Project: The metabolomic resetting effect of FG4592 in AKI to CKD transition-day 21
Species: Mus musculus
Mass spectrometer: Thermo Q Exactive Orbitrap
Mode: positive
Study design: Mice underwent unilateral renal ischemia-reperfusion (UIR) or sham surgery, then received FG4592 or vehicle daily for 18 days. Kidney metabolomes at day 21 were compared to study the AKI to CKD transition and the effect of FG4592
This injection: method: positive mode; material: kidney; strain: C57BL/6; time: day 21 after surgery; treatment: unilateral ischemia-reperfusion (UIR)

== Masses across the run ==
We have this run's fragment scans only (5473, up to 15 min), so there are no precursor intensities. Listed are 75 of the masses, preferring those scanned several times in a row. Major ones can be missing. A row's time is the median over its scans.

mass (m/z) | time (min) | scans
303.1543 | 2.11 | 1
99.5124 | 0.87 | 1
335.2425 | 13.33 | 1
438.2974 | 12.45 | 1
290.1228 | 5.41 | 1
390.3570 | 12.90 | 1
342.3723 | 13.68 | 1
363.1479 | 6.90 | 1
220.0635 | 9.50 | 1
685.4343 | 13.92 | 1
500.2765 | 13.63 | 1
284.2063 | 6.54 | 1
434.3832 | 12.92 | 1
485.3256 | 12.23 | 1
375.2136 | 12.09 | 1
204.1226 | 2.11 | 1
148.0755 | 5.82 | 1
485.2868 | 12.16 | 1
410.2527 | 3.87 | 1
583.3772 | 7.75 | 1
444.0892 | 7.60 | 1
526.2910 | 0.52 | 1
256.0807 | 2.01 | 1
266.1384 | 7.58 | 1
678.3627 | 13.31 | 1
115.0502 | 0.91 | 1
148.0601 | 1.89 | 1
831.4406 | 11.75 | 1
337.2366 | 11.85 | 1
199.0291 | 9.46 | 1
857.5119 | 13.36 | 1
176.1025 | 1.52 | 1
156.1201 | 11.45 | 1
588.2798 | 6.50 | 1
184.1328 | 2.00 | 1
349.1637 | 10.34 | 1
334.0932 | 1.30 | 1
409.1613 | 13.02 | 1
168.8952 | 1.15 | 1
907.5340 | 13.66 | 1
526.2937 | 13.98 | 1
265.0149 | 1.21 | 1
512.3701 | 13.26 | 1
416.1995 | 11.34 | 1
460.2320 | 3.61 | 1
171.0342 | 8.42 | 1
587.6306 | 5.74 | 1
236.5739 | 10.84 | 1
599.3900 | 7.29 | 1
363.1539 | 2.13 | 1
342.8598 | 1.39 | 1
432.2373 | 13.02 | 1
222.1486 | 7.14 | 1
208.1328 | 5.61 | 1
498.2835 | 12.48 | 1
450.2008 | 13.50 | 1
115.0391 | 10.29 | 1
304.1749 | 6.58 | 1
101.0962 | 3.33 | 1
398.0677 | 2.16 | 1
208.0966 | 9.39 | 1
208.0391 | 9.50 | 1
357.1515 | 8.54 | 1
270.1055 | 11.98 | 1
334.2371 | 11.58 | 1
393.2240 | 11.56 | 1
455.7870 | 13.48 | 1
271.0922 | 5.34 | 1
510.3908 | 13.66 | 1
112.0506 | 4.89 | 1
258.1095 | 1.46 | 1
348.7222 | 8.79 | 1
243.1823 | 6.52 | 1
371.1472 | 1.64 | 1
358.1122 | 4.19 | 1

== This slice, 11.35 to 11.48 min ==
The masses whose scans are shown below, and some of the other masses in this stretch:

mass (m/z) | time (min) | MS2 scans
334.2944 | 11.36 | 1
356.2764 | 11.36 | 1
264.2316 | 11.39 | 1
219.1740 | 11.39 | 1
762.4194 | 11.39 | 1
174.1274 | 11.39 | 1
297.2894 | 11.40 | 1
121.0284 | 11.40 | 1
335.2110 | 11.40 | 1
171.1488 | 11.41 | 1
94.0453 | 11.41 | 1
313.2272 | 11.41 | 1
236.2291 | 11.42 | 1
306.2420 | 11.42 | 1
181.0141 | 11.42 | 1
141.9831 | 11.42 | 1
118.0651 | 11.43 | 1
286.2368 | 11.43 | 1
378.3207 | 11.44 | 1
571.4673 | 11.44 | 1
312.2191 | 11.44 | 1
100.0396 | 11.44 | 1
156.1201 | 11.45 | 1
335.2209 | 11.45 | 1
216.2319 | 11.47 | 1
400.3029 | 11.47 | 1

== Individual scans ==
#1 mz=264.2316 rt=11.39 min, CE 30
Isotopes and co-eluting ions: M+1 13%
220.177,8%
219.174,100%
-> The ion is C17H30NO+. Confidence 1.00.
Fragment ions: 219.174 C15H23O+ (loss of C2H7N)

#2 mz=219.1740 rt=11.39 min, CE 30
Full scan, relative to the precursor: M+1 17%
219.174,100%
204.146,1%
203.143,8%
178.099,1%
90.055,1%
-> The ion is C15H23O+. Confidence 0.97.
Fragment ions: 219.174 C15H23O+ (precursor); 203.143 C14H19O+ (loss of CH4)

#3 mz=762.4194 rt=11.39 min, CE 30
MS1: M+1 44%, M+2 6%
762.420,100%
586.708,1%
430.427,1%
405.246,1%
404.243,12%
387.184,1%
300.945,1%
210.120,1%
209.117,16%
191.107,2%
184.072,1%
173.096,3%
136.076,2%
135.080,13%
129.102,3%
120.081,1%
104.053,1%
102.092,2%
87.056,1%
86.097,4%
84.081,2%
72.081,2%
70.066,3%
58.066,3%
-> Small ions: 136.076 C8H10NO+, 135.080 C9H11O+, 129.102 C6H13N2O+, 120.081 C8H10N+, 102.092 C5H12NO+, 86.097 C5H12N+, 84.081 C5H10N+, 72.081 C4H10N+, 70.066 C4H8N+, 58.066 C3H8N+.

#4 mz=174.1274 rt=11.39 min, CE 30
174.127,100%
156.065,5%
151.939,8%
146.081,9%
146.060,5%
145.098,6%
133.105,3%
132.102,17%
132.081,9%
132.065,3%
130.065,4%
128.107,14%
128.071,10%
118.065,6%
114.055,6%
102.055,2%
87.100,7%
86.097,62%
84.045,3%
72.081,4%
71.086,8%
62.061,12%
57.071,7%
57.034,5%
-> Best ion formula, uncertain: C12H16N+. Confidence 0.56. The spectrum may be mixed.
Possible structures for C12H15N [M+H]+ (probability): 3-(2-methylpropyl)-1H-indole, CC(C)Cc1c[nH]c2ccccc12 13%; 3-butyl-1H-indole, CCCCc1c[nH]c2ccccc12 6%; none of these 81%
Fragment ions: 174.127 C12H16N+ (precursor); 132.081 C9H10N+ (loss of C3H6); 130.065 C9H8N+ (loss of C3H8); 118.065 C8H8N+ (loss of C4H8); 86.097 C5H12N+ (loss of C7H4); 72.081 C4H10N+; 71.086 C5H11+; 57.071 C4H9+

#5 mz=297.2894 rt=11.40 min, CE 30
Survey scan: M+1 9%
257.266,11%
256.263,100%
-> Best ion formula, uncertain: C18H37N2O+. Confidence 0.77.
Fragment ions: 256.263 C16H34NO+ (loss of C2H3N)

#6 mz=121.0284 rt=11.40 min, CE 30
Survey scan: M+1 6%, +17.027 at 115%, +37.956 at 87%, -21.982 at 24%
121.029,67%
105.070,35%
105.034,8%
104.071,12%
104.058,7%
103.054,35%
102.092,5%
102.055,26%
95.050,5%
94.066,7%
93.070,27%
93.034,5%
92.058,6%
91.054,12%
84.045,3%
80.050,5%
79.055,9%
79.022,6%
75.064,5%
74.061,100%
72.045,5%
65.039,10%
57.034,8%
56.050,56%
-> Best ion formula, uncertain: C7H5O2+. The call may need more than this one scan.

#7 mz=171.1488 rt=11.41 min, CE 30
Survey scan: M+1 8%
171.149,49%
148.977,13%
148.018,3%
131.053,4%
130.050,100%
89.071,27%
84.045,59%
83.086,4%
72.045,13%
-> Best ion formula, uncertain: C9H19N2O+.

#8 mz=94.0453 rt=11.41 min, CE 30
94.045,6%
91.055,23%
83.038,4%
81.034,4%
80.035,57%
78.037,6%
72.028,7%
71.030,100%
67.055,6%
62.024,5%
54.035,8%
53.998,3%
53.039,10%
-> Unassigned.

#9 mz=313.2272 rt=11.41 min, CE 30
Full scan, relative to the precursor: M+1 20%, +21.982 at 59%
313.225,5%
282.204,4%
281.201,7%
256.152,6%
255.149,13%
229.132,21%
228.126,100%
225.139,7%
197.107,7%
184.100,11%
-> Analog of N-(4-Methylpentan-2-yl)-N-phenylbenzene-1,4-diamine (CC(C)CC(C)N(c1ccccc1)c1ccc(N)cc1); mass difference +44.0262, +C2H4O. Formula C20H28N2O, [M+H]+. The formula is firmer than the structure.
Fragment ions: 313.225 C20H29N2O+ (precursor); 255.149 C16H19N2O+ (loss of C4H10); 228.126 C14H16N2O+•; 184.100 C12H12N2+•

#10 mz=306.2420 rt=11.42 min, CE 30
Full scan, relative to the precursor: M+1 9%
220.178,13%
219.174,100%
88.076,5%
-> The ion is C19H32NO2+. Confidence 1.00.
Fragment ions: 219.174 C15H23O+ (loss of C4H9NO); 88.076 C4H10NO+

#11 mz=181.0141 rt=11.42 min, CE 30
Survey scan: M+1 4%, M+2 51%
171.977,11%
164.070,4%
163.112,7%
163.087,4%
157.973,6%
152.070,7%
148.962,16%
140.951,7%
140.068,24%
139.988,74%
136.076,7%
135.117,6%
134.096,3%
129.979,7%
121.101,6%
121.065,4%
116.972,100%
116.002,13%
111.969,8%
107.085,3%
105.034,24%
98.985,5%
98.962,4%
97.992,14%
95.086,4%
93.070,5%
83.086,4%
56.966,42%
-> Likely nickel adduct ion: NiC6H9N3+. Confidence 0.59.

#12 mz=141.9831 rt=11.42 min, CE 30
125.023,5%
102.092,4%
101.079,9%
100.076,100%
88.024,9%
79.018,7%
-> Small ions: 79.018 C5H3O+. The spectrum may be mixed.

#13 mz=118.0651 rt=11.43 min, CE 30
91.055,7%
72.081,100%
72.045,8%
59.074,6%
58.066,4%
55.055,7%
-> Best ion formula, uncertain: C8H8N+. Much of the strong signal is not assigned to this ion. The spectrum may be mixed.

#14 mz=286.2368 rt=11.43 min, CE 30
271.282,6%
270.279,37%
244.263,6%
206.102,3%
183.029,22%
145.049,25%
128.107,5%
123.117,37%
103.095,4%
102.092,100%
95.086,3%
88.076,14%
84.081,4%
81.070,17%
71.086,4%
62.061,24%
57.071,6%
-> Small ions: 123.117 C9H15+, 102.092 C5H12NO+, 88.076 C4H10NO+, 81.070 C6H9+, 62.061 C2H8NO+.

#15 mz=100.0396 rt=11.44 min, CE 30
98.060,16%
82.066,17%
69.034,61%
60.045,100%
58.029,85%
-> Likely formula C4H5NO2 ([M+H]+, ion C4H6NO2+). Confidence 0.81. The spectrum may be mixed.
Fragment ions: 58.029 C2H4NO+ (loss of C2H2O)

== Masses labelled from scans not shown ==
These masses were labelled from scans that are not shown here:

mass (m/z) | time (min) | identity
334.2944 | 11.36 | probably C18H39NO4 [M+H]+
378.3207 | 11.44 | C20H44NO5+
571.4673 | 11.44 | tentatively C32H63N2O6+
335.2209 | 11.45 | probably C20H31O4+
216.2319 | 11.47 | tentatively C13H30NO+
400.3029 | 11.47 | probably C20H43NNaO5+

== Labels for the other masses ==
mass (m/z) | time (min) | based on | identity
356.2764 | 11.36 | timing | probably [M+Na]+ of the molecule that gives 334.2944 (C18H39NO4)
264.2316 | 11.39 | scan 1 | C17H30NO+
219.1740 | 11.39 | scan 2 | C15H23O+
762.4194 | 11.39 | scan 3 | unknown
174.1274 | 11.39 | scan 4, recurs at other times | tentatively C12H16N+ (the spectrum may be mixed) (perhaps background, or a peak's tail)
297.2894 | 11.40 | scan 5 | tentatively C18H37N2O+
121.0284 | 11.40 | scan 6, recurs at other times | tentatively C7H5O2+ (perhaps background, or a peak's tail)
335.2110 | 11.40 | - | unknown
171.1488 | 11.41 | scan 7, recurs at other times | tentatively C9H19N2O+ (perhaps background, or a peak's tail)
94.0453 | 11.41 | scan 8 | unknown
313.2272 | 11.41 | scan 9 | probably C20H28N2O [M+H]+
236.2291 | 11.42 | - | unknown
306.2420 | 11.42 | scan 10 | C19H32NO2+
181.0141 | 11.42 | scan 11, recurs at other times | probably a nickel adduct ion (perhaps background, or a peak's tail)
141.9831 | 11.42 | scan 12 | unknown
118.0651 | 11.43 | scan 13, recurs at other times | tentatively C8H8N+ (the spectrum may be mixed) (perhaps background, or a peak's tail)
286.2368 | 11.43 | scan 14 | unknown
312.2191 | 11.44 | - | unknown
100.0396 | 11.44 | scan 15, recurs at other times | probably C4H5NO2 [M+H]+ (the spectrum may be mixed) (perhaps background, or a peak's tail)
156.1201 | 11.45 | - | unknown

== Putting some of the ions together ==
- At 11.36 min, 2 masses probably come from one molecule, C18H39NO4: 334.2944 [M+H]+ and 356.2764 [M+Na]+.